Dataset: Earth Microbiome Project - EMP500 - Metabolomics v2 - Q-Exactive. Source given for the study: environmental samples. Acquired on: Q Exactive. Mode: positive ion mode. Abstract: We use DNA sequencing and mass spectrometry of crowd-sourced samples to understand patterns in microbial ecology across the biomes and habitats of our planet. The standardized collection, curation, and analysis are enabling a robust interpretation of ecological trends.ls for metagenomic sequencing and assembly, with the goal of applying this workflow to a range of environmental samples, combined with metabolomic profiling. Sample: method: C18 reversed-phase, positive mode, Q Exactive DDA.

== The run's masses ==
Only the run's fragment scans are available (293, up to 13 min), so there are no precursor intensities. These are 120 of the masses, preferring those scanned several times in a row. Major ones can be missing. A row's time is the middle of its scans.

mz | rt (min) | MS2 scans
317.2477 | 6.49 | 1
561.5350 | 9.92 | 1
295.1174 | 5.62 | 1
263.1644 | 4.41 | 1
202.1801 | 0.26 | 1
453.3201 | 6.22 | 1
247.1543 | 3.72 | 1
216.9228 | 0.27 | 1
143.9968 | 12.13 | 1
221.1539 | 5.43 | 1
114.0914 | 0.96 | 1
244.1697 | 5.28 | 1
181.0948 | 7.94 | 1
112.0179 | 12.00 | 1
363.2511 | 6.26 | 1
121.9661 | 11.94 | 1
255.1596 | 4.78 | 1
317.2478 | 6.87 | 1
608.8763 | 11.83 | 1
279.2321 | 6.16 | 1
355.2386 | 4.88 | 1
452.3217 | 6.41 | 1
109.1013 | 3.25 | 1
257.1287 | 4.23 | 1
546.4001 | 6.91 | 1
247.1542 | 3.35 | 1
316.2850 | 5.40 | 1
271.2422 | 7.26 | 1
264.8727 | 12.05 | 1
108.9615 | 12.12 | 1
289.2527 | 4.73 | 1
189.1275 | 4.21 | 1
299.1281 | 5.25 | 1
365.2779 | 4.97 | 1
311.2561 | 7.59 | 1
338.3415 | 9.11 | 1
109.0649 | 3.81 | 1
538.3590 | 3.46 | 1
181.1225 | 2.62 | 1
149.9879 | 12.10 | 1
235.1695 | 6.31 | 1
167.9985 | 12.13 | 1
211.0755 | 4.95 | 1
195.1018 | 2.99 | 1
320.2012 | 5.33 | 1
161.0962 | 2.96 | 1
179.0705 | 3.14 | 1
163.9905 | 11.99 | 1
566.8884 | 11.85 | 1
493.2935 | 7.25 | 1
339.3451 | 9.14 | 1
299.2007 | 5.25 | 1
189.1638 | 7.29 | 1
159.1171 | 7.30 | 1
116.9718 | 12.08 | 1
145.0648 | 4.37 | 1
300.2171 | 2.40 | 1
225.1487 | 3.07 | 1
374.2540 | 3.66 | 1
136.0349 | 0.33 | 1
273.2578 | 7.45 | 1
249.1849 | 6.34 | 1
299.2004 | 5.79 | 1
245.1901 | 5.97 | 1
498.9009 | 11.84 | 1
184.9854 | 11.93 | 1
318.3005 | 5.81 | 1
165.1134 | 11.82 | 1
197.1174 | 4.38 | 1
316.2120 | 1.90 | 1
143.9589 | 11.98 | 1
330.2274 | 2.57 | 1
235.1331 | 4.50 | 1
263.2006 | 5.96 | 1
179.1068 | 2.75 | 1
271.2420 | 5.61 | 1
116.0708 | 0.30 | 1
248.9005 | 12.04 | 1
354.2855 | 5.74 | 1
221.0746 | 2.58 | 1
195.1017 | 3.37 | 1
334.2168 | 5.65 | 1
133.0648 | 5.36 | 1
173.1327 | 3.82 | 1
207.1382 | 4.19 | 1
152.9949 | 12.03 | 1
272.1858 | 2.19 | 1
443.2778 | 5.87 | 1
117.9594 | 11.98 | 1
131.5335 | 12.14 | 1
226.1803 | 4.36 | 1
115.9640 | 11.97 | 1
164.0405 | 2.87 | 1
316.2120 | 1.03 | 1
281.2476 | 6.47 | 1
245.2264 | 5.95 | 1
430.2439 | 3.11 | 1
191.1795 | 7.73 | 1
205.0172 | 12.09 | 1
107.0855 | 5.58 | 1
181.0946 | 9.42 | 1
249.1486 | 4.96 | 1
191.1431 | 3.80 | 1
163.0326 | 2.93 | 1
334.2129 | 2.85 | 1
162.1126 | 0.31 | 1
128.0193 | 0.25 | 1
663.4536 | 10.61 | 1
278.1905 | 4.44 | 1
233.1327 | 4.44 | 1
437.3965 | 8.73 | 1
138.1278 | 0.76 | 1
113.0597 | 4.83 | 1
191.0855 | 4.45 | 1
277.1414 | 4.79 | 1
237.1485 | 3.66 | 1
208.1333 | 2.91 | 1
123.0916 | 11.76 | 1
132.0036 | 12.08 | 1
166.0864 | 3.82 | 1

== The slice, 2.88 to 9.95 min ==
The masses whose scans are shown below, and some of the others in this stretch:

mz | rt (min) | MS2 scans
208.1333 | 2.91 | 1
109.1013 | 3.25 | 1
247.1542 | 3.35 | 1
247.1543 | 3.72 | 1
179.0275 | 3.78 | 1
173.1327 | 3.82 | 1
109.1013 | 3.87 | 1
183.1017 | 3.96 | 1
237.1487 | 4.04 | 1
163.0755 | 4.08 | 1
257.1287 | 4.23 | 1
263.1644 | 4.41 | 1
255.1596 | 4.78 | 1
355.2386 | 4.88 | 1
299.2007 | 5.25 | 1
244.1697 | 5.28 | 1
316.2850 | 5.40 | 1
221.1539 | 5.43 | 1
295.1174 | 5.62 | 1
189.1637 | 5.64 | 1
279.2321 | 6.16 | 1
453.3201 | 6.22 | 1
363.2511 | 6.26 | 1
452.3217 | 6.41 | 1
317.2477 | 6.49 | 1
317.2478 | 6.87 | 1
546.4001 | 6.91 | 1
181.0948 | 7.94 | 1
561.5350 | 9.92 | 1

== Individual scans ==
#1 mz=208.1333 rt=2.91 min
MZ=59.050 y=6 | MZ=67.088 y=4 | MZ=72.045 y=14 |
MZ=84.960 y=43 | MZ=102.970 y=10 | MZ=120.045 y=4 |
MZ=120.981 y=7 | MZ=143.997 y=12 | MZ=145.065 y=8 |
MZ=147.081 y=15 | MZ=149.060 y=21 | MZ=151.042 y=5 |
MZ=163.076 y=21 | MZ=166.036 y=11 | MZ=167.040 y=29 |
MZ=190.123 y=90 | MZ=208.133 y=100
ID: Composition C12H18NO2+; not identified further. A better scan would help confirm this.
Annotated peaks:
m/z 208.133 C12H18NO2+ (precursor)
m/z 190.123 C12H16NO+ (H2O lost)
m/z 163.076 C10H11O2+ (C2H7N lost)
m/z 149.060 C9H9O2+ (C3H9N lost)
m/z 147.081 C10H11O+ (C2H7NO lost)
m/z 145.065 C10H9O+
m/z 120.045 C7H6NO+ (C5H12O lost)
m/z 72.045 C3H6NO+ (C9H12O lost)
m/z 59.050 C3H7O+ (C9H11NO lost)

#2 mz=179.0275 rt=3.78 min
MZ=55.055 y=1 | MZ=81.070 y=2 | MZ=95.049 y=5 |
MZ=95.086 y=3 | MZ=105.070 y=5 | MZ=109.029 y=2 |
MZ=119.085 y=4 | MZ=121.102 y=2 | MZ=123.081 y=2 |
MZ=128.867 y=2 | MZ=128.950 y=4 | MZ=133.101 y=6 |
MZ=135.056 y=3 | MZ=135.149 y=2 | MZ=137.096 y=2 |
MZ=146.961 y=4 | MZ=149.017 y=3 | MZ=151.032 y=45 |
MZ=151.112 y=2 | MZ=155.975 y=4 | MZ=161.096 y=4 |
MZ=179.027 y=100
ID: Losses from the precursor: CO to 151.032. Candidate ion formulas, none certain: C8H7N2OS+, score 0.11. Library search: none.

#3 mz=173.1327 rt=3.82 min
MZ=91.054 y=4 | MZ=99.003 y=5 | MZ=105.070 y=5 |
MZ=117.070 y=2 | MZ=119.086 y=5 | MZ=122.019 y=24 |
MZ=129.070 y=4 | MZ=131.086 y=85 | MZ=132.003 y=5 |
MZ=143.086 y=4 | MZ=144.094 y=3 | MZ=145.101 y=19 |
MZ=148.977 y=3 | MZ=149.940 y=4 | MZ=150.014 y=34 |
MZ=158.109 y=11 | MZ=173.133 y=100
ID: Composition C13H17+; not identified further.
Annotated peaks:
m/z 173.133 C13H17+ (precursor)
m/z 158.109 C12H14+•
m/z 145.101 C11H13+ (C2H4 lost)
m/z 143.086 C11H11+ (C2H6 lost)
m/z 131.086 C10H11+ (C3H6 lost)
m/z 129.070 C10H9+ (C3H8 lost)
m/z 119.086 C9H11+ (C4H6 lost)
m/z 105.070 C8H9+ (C5H8 lost)
m/z 91.054 C7H7+ (C6H10 lost)
Structure candidates, most likely first:
4,6,7-trimethyl-1,2,3,4-tetrahydronaphthalen-1-ol, Cc1cc2c(cc1C)C(O)CCC2C as [M+H-H2O]+: 5%
2,2,4,7-tetramethyl-1,3-dihydroinden-1-ol, Cc1ccc(C)c2c1CC(C)(C)C2O as [M+H-H2O]+: 4%
1,1,6-Trimethyl-1,2-dihydronaphthalene, Cc1ccc2c(c1)C=CCC2(C)C as [M+H]+: 3%
none of these: 88%

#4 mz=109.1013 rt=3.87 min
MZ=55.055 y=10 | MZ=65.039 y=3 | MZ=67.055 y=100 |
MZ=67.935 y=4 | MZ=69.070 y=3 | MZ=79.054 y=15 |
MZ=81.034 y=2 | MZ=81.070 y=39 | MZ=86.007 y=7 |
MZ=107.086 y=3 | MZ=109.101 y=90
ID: Composition C8H13+; not identified further.
Annotated peaks:
m/z 109.101 C8H13+ (precursor)
m/z 81.070 C6H9+ (C2H4 lost)
m/z 79.054 C6H7+ (C2H6 lost)
m/z 67.055 C5H7+ (C3H6 lost)
m/z 55.055 C4H7+ (C4H6 lost)

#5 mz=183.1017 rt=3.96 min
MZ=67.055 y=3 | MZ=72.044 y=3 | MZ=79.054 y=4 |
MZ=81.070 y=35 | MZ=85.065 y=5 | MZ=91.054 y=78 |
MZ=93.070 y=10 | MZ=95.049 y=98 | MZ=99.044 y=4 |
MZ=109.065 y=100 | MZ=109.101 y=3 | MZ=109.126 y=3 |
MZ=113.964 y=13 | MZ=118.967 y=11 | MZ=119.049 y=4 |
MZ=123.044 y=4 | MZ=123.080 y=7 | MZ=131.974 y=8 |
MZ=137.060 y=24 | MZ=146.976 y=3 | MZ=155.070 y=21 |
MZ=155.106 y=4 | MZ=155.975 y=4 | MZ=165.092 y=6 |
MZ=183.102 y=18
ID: Composition C10H15O3+; not identified further.
Annotated peaks:
m/z 183.102 C10H15O3+ (precursor)
m/z 165.092 C10H13O2+ (H2O lost)
m/z 155.106 C9H15O2+ (CO lost)
m/z 155.070 C8H11O3+ (C2H4 lost)
m/z 137.060 C8H9O2+ (C2H6O lost)
m/z 123.080 C8H11O+ (C2H4O2 lost)
m/z 119.049 C8H7O+
m/z 109.065 C7H9O+ (C3H6O2 lost)
m/z 99.044 C5H7O2+ (C5H8O lost)
m/z 95.049 C6H7O+ (C4H8O2 lost)
m/z 93.070 C7H9+ (C3H6O3 lost)
m/z 91.054 C7H7+ (C3H8O3 lost)
m/z 85.065 C5H9O+ (C5H6O2 lost)
m/z 81.070 C6H9+ (C4H6O3 lost)
m/z 79.054 C6H7+ (C4H8O3 lost)

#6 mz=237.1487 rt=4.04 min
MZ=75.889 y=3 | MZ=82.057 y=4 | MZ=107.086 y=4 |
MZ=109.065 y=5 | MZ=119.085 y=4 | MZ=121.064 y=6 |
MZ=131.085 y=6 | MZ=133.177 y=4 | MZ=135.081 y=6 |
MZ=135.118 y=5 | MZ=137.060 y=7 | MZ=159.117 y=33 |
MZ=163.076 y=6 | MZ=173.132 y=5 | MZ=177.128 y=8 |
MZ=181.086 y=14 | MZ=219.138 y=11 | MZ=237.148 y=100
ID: Composition C14H21O3+; not identified further.
Annotated peaks:
m/z 237.148 C14H21O3+ (precursor)
m/z 219.138 C14H19O2+ (H2O lost)
m/z 181.086 C10H13O3+ (C4H8 lost)
m/z 177.128 C12H17O+ (C2H4O2 lost)
m/z 173.132 C13H17+ (CH2O2 + H2O lost)
m/z 163.076 C10H11O2+ (C4H10O lost)
m/z 159.117 C12H15+ (C2H6O3 lost)
m/z 137.060 C8H9O2+ (C6H12O lost)
m/z 135.118 C10H15+ (C4H6O3 lost)
m/z 135.081 C9H11O+ (C5H10O2 lost)
m/z 131.085 C10H11+ (C4H10O3 lost)
m/z 121.064 C8H9O+ (C6H12O2 lost)
m/z 119.085 C9H11+ (C5H10O3 lost)
m/z 109.065 C7H9O+ (C7H12O2 lost)
m/z 107.086 C8H11+ (C6H10O3 lost)

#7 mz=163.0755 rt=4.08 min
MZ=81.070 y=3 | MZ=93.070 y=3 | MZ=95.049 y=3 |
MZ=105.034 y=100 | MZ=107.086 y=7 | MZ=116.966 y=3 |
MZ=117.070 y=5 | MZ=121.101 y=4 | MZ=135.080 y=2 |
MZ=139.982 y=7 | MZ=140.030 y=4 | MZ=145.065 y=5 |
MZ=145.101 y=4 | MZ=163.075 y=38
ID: Composition C10H11O2+; not identified further.
Annotated peaks:
m/z 163.075 C10H11O2+ (precursor)
m/z 145.065 C10H9O+ (H2O lost)
m/z 117.070 C9H9+ (CH2O2 lost)
m/z 107.086 C8H11+ (C2O2 lost)
m/z 105.034 C7H5O+ (C3H6O lost)

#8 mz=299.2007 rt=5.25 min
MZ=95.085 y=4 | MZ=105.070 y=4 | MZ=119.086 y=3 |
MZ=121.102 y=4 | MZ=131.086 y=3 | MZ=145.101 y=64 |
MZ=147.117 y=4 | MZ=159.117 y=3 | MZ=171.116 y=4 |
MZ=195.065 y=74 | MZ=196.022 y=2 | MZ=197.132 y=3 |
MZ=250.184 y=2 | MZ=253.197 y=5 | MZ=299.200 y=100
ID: Ion formula probably C20H27O2+.

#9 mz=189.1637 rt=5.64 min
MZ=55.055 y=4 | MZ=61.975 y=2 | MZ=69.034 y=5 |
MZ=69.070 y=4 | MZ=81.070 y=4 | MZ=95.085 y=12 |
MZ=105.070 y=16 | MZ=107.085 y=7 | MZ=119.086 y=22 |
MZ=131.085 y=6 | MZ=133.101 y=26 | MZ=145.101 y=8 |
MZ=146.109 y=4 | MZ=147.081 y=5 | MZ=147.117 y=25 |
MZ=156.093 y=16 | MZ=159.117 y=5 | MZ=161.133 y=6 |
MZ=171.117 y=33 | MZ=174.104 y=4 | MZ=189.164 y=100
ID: Composition C14H21+; not identified further.
Annotated peaks:
m/z 189.164 C14H21+ (precursor)
m/z 161.133 C12H17+ (C2H4 lost)
m/z 159.117 C12H15+ (C2H6 lost)
m/z 147.117 C11H15+ (C3H6 lost)
m/z 146.109 C11H14+•
m/z 145.101 C11H13+ (C3H8 lost)
m/z 133.101 C10H13+ (C4H8 lost)
m/z 131.085 C10H11+ (C4H10 lost)
m/z 119.086 C9H11+ (C5H10 lost)
m/z 107.085 C8H11+ (C6H10 lost)
m/z 105.070 C8H9+ (C6H12 lost)
m/z 95.085 C7H11+ (C7H10 lost)
m/z 81.070 C6H9+ (C8H12 lost)
m/z 69.070 C5H9+ (C9H12 lost)
m/z 55.055 C4H7+ (C10H14 lost)

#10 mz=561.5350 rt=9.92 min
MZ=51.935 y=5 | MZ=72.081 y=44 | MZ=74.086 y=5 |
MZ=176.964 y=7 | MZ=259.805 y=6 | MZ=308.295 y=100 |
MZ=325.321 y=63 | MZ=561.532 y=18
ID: Candidate ion formulas, none certain: C36H69N2O2+, score 0.85. Under C36H69N2O2+: fragments: 325.321 C20H41N2O+, 308.295 C20H38NO+, 72.081 C4H10N+. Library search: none.

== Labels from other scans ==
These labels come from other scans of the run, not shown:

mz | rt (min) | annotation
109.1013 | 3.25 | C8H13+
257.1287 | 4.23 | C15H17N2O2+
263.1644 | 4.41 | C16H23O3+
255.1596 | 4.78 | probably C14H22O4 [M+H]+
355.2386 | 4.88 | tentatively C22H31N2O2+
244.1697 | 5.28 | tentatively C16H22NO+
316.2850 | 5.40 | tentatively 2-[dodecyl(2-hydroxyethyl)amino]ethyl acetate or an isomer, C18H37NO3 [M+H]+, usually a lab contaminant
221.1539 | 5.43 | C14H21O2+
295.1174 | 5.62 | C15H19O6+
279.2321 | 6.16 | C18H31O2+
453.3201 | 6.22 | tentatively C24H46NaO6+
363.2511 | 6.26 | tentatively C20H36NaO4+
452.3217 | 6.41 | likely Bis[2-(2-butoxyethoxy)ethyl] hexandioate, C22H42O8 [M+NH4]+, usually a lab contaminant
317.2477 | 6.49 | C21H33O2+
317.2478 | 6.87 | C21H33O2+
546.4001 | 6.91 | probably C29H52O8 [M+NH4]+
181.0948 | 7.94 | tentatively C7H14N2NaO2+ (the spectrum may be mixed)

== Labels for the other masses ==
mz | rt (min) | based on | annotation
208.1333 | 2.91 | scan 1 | probably C12H18NO2+
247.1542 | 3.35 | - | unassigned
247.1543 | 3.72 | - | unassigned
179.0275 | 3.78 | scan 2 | unassigned
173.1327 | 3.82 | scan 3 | C13H17+
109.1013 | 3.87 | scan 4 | C8H13+
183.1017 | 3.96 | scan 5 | C10H15O3+
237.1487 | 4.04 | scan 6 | C14H21O3+
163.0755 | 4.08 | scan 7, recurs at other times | C10H11O2+ (perhaps background, or a peak's tail)
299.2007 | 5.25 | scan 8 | tentatively C20H27O2+
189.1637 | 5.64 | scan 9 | C14H21+
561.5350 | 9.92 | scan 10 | unassigned